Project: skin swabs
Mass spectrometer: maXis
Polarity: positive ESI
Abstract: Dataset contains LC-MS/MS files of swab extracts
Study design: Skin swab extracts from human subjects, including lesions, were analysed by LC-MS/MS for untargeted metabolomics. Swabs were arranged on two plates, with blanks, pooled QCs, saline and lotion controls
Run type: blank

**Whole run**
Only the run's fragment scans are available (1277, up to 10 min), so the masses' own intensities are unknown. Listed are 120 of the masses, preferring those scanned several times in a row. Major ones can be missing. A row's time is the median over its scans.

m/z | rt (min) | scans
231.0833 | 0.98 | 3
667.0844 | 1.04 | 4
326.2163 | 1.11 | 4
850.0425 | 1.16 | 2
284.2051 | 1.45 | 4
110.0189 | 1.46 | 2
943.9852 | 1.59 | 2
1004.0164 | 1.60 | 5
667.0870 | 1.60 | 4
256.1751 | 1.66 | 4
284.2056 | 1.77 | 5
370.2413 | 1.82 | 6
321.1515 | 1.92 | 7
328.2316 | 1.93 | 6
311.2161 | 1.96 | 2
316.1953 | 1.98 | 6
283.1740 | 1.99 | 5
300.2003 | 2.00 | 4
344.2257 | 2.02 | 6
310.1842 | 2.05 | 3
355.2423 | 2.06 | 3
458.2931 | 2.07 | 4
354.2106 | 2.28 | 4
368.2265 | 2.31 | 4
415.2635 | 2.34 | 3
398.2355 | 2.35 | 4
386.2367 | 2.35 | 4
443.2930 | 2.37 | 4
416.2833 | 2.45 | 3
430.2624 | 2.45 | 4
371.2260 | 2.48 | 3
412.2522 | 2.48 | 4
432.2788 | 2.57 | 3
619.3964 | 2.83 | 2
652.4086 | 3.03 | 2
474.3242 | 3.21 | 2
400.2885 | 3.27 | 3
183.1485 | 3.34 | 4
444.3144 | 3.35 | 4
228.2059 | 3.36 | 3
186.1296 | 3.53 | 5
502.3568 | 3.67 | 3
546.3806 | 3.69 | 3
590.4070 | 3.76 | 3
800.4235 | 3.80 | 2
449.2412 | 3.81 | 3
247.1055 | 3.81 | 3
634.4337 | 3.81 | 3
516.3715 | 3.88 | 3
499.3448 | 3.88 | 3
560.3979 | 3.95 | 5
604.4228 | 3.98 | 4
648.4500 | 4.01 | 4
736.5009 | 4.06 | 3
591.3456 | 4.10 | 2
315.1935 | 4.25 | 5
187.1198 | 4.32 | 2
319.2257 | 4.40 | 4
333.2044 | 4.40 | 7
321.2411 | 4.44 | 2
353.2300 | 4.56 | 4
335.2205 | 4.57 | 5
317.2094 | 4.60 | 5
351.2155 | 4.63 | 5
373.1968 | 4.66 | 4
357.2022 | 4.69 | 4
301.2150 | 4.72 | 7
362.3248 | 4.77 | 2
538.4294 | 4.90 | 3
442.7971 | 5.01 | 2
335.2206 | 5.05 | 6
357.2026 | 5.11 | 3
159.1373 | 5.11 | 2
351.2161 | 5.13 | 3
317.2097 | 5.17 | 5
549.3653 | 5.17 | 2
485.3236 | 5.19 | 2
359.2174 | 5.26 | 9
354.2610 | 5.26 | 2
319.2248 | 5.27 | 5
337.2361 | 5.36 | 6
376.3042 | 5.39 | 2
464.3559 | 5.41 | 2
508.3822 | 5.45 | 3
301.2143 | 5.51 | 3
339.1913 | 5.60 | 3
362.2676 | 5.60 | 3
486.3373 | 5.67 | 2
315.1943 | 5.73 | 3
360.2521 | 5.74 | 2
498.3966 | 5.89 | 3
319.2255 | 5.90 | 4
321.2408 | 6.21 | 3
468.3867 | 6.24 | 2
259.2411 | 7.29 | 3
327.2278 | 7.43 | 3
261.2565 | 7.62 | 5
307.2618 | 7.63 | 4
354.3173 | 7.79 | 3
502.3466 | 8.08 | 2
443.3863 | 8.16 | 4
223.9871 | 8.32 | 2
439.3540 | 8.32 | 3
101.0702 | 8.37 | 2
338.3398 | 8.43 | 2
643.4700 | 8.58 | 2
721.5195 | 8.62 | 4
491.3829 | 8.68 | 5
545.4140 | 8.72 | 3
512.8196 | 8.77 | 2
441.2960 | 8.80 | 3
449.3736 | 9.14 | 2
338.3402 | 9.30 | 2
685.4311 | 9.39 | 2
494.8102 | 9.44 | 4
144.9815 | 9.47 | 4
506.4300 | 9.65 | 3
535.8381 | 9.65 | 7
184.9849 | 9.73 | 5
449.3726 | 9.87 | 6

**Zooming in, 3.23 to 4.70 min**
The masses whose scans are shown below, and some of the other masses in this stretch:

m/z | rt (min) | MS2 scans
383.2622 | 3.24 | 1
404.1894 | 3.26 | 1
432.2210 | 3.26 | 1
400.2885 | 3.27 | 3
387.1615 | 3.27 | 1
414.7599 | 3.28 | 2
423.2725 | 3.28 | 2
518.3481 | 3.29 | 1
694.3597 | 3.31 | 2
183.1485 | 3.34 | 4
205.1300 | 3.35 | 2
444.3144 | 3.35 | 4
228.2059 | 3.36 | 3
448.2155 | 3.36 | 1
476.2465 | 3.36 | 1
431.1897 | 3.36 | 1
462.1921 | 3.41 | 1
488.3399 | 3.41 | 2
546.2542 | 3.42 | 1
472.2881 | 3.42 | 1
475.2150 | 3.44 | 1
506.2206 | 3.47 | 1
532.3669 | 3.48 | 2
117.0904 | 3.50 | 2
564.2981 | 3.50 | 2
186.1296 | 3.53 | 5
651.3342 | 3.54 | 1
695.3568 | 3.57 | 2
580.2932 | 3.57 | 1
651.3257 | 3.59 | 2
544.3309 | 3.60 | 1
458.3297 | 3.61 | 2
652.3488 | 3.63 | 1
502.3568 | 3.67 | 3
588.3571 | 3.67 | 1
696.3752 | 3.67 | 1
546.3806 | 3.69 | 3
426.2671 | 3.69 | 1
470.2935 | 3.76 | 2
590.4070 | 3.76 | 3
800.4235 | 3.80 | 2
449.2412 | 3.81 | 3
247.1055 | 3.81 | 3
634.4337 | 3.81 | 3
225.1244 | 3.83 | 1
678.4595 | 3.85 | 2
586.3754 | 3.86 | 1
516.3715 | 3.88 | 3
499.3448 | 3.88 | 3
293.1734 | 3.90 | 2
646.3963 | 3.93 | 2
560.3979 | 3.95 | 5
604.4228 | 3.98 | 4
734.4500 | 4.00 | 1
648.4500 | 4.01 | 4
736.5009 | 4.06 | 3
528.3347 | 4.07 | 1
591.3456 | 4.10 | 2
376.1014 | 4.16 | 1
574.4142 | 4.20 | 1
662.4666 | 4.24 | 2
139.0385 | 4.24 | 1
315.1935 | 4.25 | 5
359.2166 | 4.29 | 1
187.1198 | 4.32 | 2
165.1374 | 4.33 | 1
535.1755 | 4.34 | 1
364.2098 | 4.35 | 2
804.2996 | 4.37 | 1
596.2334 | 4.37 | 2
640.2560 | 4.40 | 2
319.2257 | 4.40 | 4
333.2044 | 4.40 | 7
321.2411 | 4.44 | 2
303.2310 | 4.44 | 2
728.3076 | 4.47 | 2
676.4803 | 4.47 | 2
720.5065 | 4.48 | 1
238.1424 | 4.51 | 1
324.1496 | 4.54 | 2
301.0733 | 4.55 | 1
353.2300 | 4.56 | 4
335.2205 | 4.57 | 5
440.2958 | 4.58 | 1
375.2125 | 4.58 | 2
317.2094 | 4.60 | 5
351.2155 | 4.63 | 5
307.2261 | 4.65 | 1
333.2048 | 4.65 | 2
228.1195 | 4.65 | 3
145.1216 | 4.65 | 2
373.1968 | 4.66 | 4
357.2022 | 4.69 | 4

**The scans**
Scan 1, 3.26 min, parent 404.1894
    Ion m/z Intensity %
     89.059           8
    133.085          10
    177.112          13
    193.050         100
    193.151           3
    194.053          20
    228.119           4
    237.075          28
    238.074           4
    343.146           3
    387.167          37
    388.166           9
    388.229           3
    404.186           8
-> [M+NH4]+ of C18H26O9; a weak lead is O=C(OCCOCCO)c1ccccc1C(=O)OCCOCCOCCO or something close to it. Likely class: Benzene and substituted derivatives.
Chance of each structure for C18H26O9 [M+NH4]+: O=C(OCCOCCO)c1ccccc1C(=O)OCCOCCOCCO (23%); O=C(OCCOCCO)c1ccc(C(=O)OCCOCCOCCO)cc1 (in silico) (3%); something else (74%)
Peaks: 89.059 = C4H9O2+; 133.085 = C6H13O3+; 177.112 = C8H17O4+; 193.050 = C10H9O4+; 387.167 = C18H27O9+ (NH3 lost); 404.186 = C18H30NO9+ (precursor)

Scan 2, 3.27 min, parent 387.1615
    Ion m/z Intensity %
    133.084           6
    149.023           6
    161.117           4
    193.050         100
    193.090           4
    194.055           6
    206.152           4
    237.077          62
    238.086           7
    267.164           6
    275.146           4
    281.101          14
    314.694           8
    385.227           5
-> Appears at about the same time as scan 1, and the two masses fit one molecule, C18H26O9, as [M+NH4]+ there and [M+H]+ here. So this ion is probably C18H27O9+.
Chance of each structure for C18H26O9 [M+H]+: O=C(OCCOCCO)c1ccccc1C(=O)OCCOCCOCCO (33%); O=C(OCCOCCO)c1ccc(C(=O)OCCOCCOCCO)cc1 (in silico) (9%); something else (58%)
Peaks: 149.023 = C8H5O3+; 161.117 = C8H17O3+; 193.050 = C10H9O4+; 237.077 = C12H13O5+; 275.146 = C13H23O6+; 281.101 = C14H17O6+

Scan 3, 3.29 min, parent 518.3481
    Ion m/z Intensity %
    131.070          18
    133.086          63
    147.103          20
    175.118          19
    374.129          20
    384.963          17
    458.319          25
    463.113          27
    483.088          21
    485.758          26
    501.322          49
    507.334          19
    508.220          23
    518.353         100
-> Mass differences fit NH3 to 501.322.

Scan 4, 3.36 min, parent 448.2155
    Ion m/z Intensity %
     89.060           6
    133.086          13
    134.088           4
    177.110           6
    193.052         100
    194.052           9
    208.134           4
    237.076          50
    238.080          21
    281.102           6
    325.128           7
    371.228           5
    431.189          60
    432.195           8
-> The ion is C20H34NO10+. Likely class: Benzene and substituted derivatives.
Peaks: 89.060 = C4H9O2+; 133.086 = C6H13O3+; 177.110 = C8H17O4+; 208.134 = C12H18NO2+; 237.076 = C12H13O5+; 431.189 = C20H31O10+ (NH3 lost)

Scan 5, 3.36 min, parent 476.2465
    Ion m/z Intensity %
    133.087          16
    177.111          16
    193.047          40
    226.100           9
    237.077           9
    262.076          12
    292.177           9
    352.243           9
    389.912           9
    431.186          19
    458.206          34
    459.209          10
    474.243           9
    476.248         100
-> Mass differences fit C2H7N to 431.186. Ranked ion formulas (unconfirmed): C20H39NNaO10+, score 0.09.

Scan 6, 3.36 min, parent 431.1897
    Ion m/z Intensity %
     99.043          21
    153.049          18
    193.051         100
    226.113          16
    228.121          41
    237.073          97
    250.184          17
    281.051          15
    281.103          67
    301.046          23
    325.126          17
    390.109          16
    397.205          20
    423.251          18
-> The ion is C20H31O10+. This ion alone may not settle the call.
Peaks: 99.043 = C5H7O2+; 193.051 = C10H9O4+; 237.073 = C12H13O5+; 281.051 = C9H13O10+; 281.103 = C14H17O6+; 325.126 = C16H21O7+

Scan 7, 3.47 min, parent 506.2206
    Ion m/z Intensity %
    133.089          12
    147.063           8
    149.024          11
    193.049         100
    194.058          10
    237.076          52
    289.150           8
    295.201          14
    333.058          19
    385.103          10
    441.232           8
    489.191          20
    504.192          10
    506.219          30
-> Mass differences fit NH3 to 489.191.

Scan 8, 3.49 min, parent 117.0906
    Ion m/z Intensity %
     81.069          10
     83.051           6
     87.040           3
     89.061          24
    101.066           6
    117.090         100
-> Ion C6H13O2+, likely [M+H]+ of C6H12O2; structure open.
Chance of each structure for C6H12O2 [M+H]+: Butyl acetate, CCCCOC(C)=O (38%); ethyl butanoate, CCCC(=O)OCC (17%); 2-ethylbutyric acid, CCC(CC)C(=O)O (13%); something else (32%)
Peaks: 81.069 = C6H9+ (2 H2O lost); 89.061 = C4H9O2+ (C2H4 lost); 117.090 = C6H13O2+ (precursor)

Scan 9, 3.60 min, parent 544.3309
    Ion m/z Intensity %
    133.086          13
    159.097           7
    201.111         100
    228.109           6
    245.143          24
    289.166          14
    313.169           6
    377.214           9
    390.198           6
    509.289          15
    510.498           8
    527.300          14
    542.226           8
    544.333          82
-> Formula only (level 4): ion C24H47N7O5P+; adduct uncertain.
Peaks: 313.169 = C15H26N2O3P+; 390.198 = C14H29N7O4P+; 544.333 = C24H47N7O5P+ (precursor)

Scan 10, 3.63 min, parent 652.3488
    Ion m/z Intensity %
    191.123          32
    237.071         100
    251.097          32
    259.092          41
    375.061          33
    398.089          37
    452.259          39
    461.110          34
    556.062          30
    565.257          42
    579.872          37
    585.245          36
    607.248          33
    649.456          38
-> No annotation.

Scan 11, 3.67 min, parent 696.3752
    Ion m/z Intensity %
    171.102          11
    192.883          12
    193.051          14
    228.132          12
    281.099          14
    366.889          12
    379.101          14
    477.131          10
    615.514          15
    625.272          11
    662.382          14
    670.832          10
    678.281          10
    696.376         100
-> Mass differences fit H2S to 662.382.

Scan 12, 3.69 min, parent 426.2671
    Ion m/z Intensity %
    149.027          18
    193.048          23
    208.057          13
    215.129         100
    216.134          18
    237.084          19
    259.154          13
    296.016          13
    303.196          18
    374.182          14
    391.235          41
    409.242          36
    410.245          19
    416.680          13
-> Mass differences fit NH3 to 409.242.

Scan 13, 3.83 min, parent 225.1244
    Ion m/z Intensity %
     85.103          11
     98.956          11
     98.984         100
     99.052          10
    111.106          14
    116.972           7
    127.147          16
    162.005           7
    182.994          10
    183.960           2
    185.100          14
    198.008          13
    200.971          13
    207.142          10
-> Tentative composition C9H22O4P+.
Peaks: 85.103 = C6H13+; 98.984 = H4O4P+; 127.147 = C9H19+ (H3PO4 lost)

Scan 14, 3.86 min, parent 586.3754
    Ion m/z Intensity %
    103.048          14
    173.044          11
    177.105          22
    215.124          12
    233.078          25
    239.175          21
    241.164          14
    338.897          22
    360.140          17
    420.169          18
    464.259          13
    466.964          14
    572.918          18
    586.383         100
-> Low-mass fragments fit 103.048 C3H7N2O2+.

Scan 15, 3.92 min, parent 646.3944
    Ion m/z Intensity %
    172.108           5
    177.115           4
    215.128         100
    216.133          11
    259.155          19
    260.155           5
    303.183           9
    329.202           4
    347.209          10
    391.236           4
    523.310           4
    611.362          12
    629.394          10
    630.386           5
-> Ion C29H60NO14+, likely [M+NH4]+ of C29H56O14; structure open. This scan alone may not settle the call.
Chance of each structure for C29H56O14 [M+NH4]+: O=C(O)CCCCCCCC(=O)OCCOCCOCCOCCOCCOCCOCCOCCOCCOCCO (in silico) (14%); something else (86%)
Peaks: 215.128 = C11H19O4+; 259.155 = C13H23O5+; 611.362 = C29H55O13+ (H2O + NH3 lost)

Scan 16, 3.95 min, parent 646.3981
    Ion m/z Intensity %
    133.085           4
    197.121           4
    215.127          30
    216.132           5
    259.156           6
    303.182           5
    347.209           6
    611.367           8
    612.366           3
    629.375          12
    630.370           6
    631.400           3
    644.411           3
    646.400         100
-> The ion is C29H60NO14+.
Peaks: 133.085 = C6H13O3+; 215.127 = C11H19O4+; 303.182 = C15H27O6+; 611.367 = C29H55O13+ (H2O + NH3 lost); 629.375 = C29H57O14+ (NH3 lost); 630.370 = C28H56NO14+ (CH4 lost); 646.400 = C29H60NO14+ (precursor)

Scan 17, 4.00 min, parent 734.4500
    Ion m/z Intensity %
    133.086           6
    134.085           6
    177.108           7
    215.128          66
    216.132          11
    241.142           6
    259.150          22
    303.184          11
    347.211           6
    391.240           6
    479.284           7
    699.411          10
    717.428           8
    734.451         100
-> Mass differences fit NH3 to 717.428, H2O + NH3 to 699.411.

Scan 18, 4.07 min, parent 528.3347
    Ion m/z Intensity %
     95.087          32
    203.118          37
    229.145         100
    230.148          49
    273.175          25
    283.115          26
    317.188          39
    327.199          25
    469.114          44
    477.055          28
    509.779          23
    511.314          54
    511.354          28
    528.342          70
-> Low-mass fragments fit 95.087 C7H11+.

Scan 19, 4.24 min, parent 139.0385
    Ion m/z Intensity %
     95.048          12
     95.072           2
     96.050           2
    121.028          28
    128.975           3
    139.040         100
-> The ion is C7H7O3+.
Peaks: 95.048 = C6H7O+ (CO2 lost); 121.028 = C7H5O2+ (H2O lost); 139.040 = C7H7O3+ (precursor)

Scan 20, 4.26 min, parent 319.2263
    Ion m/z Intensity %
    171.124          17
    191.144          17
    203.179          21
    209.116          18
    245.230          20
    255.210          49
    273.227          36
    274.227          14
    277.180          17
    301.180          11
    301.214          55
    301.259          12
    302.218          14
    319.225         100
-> The ion is C20H31O3+.
Chance of each structure for C20H30O3 [M+H]+: Steviol, C=C1CC23CCC4C(C)(C(=O)O)CCCC4(C)C2CCC1(O)C3 (7%); 12-Hydroxyabietic acid, CC(C)C1=CC2=CCC3C(C)(C(=O)O)CCCC3(C)C2CC1O (3%); something else (90%)
Peaks: 191.144 = C13H19O+; 203.179 = C15H23+; 209.116 = C12H17O3+; 255.210 = C19H27+ (CH2O2 + H2O lost); 277.180 = C17H25O3+ (C3H6 lost); 301.214 = C20H29O2+ (H2O lost); 319.225 = C20H31O3+ (precursor)

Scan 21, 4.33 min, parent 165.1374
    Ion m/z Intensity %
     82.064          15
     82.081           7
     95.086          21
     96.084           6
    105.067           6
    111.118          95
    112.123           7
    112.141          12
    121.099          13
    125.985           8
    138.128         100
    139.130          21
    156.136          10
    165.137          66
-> Ion C10H17N2+, likely [M+H]+ of C10H16N2; structure open.
Peaks: 82.064 = C5H8N+ (C5H9N lost); 95.086 = C7H11+ (C3H6N2 lost); 111.118 = C8H15+ (C2H2N2 lost); 121.099 = C9H13+ (CH4N2 lost); 138.128 = C9H16N+ (HCN lost); 165.137 = C10H17N2+ (precursor)

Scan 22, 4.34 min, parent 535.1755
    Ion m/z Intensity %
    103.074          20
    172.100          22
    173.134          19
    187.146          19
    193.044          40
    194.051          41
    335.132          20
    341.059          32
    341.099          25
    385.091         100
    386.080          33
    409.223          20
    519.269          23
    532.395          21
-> Ranked ion formulas (unconfirmed): C25H31N2O9S+, score 0.10.

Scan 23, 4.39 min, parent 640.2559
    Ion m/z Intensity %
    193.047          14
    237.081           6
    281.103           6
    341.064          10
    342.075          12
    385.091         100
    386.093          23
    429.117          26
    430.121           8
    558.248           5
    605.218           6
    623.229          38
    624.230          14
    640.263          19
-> Mass differences fit NH3 to 623.229. Ranked ion formulas (unconfirmed): C25H42N3O16+, score 0.61; C37H38NO9+, score 0.14. If C25H42N3O16+: fragment formulas: 623.229 C25H39N2O16+, 605.218 C25H37N2O15+, 558.248 C21H40N3O14+, 429.117 C10H25N2O16+, 385.091 C8H21N2O15+, 281.103 C14H17O6+.

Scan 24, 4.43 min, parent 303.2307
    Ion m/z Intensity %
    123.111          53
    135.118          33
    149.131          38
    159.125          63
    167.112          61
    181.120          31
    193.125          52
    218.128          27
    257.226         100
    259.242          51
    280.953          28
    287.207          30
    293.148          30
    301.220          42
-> Mass differences fit CO2 to 259.242, CH2O2 to 257.226. Low-mass fragments fit 135.118 C10H15+.

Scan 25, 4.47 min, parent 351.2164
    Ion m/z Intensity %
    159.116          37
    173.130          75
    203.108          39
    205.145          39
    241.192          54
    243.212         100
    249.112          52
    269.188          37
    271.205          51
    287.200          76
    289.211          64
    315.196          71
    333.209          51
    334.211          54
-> The ion is C20H31O5+.
Peaks: 159.116 = C12H15+; 173.130 = C13H17+; 203.108 = C13H15O2+; 205.145 = C10H21O4+; 243.212 = C18H27+; 249.112 = C14H17O4+; 269.188 = C19H25O+; 271.205 = C19H27O+ (CH4O4 lost); 287.200 = C19H27O2+ (CH2O2 + H2O lost); 315.196 = C20H27O3+ (2 H2O lost); 333.209 = C20H29O4+ (H2O lost)

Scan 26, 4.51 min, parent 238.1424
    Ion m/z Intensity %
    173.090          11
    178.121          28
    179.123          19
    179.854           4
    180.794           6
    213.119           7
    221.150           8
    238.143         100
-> Tentative composition C13H20NO3+. This scan alone may not settle the call.

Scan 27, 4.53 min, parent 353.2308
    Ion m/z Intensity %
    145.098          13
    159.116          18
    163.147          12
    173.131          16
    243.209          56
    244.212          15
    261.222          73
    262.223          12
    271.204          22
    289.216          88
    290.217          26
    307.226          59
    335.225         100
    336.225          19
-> Ion C20H33O5+, likely [M+H]+ of C20H32O5; structure open.
Peaks: 159.116 = C12H15+; 163.147 = C12H19+; 173.131 = C13H17+; 243.209 = C18H27+; 261.222 = C18H29O+ (C2H4O4 lost); 271.204 = C19H27O+; 289.216 = C19H29O2+ (CH2O2 + H2O lost); 307.226 = C19H31O3+ (CH2O2 lost); 335.225 = C20H31O4+ (H2O lost)

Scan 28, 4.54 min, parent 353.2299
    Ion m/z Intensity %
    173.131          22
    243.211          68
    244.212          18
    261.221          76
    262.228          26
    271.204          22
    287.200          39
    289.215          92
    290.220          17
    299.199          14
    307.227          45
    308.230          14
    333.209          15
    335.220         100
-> The ion is C20H33O5+.
Peaks: 173.131 = C13H17+; 243.211 = C18H27+; 261.221 = C18H29O+ (C2H4O4 lost); 271.204 = C19H27O+; 287.200 = C19H27O2+; 289.215 = C19H29O2+ (CH2O2 + H2O lost); 299.199 = C20H27O2+ (3 H2O lost); 307.227 = C19H31O3+ (CH2O2 lost); 335.220 = C20H31O4+ (H2O lost)

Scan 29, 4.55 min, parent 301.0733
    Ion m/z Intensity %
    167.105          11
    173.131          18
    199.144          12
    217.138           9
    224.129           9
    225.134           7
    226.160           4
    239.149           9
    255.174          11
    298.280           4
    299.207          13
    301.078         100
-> Tentative composition C18H15NaOP+. This ion alone may not settle the call.

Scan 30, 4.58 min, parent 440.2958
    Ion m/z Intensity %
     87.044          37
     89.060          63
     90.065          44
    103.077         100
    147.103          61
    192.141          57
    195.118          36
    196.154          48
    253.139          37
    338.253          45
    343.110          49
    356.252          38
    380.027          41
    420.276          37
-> Low-mass fragments fit 89.060 C4H9O2+, 87.044 C4H7O2+. Possible markers: 89.060 (polyethylene glycol unit).

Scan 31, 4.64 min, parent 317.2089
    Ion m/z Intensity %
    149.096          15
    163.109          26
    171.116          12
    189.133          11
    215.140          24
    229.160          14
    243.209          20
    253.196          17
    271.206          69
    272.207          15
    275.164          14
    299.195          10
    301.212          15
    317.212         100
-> Ion C20H29O3+, likely [M+H]+ of C20H28O3; structure open.
Peaks: 149.096 = C10H13O+; 171.116 = C13H15+; 215.140 = C15H19O+; 229.160 = C16H21O+ (C4H8O2 lost); 243.209 = C18H27+ (C2H2O3 lost); 253.196 = C19H25+ (CH2O2 + H2O lost); 271.206 = C19H27O+ (CH2O2 lost); 275.164 = C17H23O3+ (C3H6 lost)

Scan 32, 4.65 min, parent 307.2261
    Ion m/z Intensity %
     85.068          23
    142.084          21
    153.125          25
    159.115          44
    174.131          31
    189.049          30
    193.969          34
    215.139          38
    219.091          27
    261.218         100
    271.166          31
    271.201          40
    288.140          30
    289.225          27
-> Tentative composition C19H31O3+. Possibly formed in the source. Some main peaks are unassigned, so the spectrum may be mixed.

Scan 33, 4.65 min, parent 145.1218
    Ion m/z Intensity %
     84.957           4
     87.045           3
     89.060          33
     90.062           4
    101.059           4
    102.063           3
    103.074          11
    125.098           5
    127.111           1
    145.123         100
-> Ion C8H17O2+, likely [M+H]+ of C8H16O2; structure open. Likely class: Fatty Acyls.
Chance of each structure for C8H16O2 [M+H]+: octanoate, CCCCCCCC(=O)O (35%); Methyl heptanoate, CCCCCCC(=O)OC (16%); 6-Methylheptanoic acid, CC(C)CCCCC(=O)O (5%); 2-Methylheptanoic acid, CCCCCC(C)C(=O)O (4%); 5-Methylheptanoic acid, CCC(C)CCCC(=O)O (4%); something else (36%)
Peaks: 87.045 = C4H7O2+ (C4H10 lost); 101.059 = C5H9O2+ (C3H8 lost); 103.074 = C5H11O2+ (C3H6 lost); 145.123 = C8H17O2+ (precursor)

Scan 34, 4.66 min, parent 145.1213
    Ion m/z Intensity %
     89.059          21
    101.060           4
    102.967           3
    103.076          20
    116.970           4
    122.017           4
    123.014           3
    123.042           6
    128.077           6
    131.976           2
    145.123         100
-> Ion C8H17O2+, likely [M+H]+ of C8H16O2; structure open.
Chance of each structure for C8H16O2 [M+H]+: octanoate, CCCCCCCC(=O)O (44%); Methyl heptanoate, CCCCCCC(=O)OC (21%); 6-Methylheptanoic acid, CC(C)CCCCC(=O)O (5%); 2-Methylheptanoic acid, CCCCCC(C)C(=O)O (5%); Valproic acid, CCCC(CCC)C(=O)O (3%); something else (22%)
Peaks: 101.060 = C5H9O2+ (C3H8 lost); 103.076 = C5H11O2+ (C3H6 lost); 145.123 = C8H17O2+ (precursor)

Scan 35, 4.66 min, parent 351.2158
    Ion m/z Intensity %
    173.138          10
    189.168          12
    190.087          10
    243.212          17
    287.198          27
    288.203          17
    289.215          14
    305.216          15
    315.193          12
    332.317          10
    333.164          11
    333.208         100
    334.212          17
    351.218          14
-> The ion is C20H31O5+.
Peaks: 243.212 = C18H27+; 287.198 = C19H27O2+ (CH2O2 + H2O lost); 289.215 = C19H29O2+ (CH2O3 lost); 315.193 = C20H27O3+ (2 H2O lost); 333.208 = C20H29O4+ (H2O lost); 351.218 = C20H31O5+ (precursor)

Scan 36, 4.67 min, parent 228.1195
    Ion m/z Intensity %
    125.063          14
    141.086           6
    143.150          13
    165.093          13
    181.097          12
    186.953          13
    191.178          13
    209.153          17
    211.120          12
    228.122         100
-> Tentative composition C9H19NNaO4+. This ion alone may not settle the call. Some main peaks are unassigned, so the spectrum may be mixed.

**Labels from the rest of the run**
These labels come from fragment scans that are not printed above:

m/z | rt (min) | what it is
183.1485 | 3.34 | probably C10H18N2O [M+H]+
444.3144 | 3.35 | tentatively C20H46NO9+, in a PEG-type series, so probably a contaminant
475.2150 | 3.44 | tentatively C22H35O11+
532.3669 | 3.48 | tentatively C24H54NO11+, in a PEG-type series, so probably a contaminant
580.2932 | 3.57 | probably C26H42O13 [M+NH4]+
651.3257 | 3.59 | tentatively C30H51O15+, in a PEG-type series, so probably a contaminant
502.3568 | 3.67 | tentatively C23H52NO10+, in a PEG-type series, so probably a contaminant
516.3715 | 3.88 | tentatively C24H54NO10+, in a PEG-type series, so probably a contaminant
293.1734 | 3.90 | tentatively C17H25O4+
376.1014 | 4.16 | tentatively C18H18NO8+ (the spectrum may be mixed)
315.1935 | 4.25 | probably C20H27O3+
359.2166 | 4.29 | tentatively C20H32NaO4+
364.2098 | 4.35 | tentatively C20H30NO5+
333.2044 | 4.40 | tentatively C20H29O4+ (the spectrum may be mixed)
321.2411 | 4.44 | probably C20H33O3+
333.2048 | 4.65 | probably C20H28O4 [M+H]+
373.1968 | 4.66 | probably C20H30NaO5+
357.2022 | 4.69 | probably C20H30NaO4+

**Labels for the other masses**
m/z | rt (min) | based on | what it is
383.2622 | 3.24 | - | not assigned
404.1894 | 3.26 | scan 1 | tentatively O=C(OCCOCCO)c1ccccc1C(=O)OCCOCCOCCO or an isomer, C18H26O9 [M+NH4]+, usually a lab contaminant
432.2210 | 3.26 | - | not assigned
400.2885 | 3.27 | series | probably an ethoxylated polymer, in a series 44.026 Da apart in neutral mass
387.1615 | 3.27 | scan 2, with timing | probably [M+H]+ of the molecule that gives 404.1894 (tentatively O=C(OCCOCCO)c1ccccc1C(=O)OCCOCCOCCO or an isomer), usually a lab contaminant
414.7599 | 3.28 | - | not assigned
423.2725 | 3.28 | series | probably an ethoxylated polymer, in a series 44.026 Da apart in neutral mass
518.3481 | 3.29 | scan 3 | not assigned
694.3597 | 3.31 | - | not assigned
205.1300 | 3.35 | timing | probably [M+Na]+ of the molecule that gives 183.1485 (C10H18N2O)
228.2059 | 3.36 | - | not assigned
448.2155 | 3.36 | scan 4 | C20H34NO10+
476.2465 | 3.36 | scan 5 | not assigned
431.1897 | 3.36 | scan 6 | probably C20H31O10+
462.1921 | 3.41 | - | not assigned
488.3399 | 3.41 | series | probably an ethoxylated polymer, in a series 44.026 Da apart in neutral mass
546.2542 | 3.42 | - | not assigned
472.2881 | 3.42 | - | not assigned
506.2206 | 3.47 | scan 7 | not assigned
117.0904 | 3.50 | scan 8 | probably C6H12O2 [M+H]+
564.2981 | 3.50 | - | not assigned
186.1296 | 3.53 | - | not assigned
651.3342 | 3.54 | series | probably an ethoxylated polymer, in a series 44.026 Da apart in neutral mass
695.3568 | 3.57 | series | probably an ethoxylated polymer, in a series 44.026 Da apart in neutral mass
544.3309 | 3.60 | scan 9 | C24H47N7O5P+
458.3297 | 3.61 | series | probably an ethoxylated polymer, in a series 44.026 Da apart in neutral mass
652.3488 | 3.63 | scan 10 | not assigned
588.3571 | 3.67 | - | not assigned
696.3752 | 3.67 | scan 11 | not assigned
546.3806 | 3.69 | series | probably an ethoxylated polymer, in a series 44.026 Da apart in neutral mass
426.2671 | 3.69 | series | probably an ethoxylated polymer, in a series 44.026 Da apart in neutral mass
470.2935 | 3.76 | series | probably an ethoxylated polymer, in a series 44.026 Da apart in neutral mass
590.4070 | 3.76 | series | probably an ethoxylated polymer, in a series 44.026 Da apart in neutral mass
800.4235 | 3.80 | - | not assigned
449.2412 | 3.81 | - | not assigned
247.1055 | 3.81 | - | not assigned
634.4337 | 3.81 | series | probably an ethoxylated polymer, in a series 44.026 Da apart in neutral mass
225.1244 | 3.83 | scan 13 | tentatively C9H22O4P+
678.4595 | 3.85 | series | probably an ethoxylated polymer, in a series 44.026 Da apart in neutral mass
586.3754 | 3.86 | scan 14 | not assigned
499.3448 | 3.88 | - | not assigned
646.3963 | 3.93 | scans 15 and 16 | probably C29H56O14 [M+NH4]+, in a PEG-type series, so probably a contaminant
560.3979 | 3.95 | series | probably an ethoxylated polymer, in a series 44.026 Da apart in neutral mass
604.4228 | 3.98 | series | probably an ethoxylated polymer, in a series 44.026 Da apart in neutral mass
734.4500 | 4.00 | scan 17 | not assigned
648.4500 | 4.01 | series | probably an ethoxylated polymer, in a series 44.026 Da apart in neutral mass
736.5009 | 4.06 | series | probably an ethoxylated polymer, in a series 44.026 Da apart in neutral mass
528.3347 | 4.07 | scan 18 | not assigned
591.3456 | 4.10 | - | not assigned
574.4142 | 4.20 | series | probably an ethoxylated polymer, in a series 44.026 Da apart in neutral mass
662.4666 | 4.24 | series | probably an ethoxylated polymer, in a series 44.026 Da apart in neutral mass
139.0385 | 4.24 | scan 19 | C7H7O3+
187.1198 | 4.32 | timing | probably [M+Na]+ of the molecule that gives 165.1374 (C10H16N2)
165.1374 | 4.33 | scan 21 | probably C10H16N2 [M+H]+
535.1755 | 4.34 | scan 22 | not assigned
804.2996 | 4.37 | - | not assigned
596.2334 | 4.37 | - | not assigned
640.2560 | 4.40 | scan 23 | not assigned
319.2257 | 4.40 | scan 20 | C20H31O3+
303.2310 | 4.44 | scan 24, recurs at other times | not assigned (perhaps background, or a peak's tail)
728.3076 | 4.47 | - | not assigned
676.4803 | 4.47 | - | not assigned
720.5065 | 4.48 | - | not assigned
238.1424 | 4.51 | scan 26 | tentatively C13H20NO3+
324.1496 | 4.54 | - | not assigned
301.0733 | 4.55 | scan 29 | tentatively C18H15NaOP+
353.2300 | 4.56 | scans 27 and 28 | probably C20H32O5 [M+H]+
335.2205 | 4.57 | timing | probably [M+H-H2O]+ of the molecule that gives 353.2300 (C20H32O5)
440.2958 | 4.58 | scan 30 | not assigned
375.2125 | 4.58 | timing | probably [M+Na]+ of the molecule that gives 353.2300 (C20H32O5)
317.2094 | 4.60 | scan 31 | probably C20H28O3 [M+H]+
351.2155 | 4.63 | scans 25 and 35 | C20H31O5+
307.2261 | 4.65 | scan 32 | tentatively C19H31O3+ (the spectrum may be mixed)
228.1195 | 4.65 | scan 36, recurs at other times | tentatively C9H19NNaO4+ (the spectrum may be mixed) (perhaps background, or a peak's tail)
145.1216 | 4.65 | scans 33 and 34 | probably C8H16O2 [M+H]+

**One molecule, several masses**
- At 3.26 min, 2 masses probably come from one molecule, tentatively O=C(OCCOCCO)c1ccccc1C(=O)OCCOCCOCCO or an isomer (C18H26O9), usually a lab contaminant: 404.1894 [M+NH4]+ and 387.1615 [M+H]+.
- At 3.34 min, 2 masses probably come from one molecule, C10H18N2O: 183.1485 [M+H]+ and 205.1300 [M+Na]+.
- At 4.33 min, 2 masses probably come from one molecule, C10H16N2: 165.1374 [M+H]+ and 187.1198 [M+Na]+.
- At 4.56 min, 3 masses probably come from one molecule, C20H32O5: 353.2300 [M+H]+, 375.2125 [M+Na]+ and 335.2205 [M+H-H2O]+.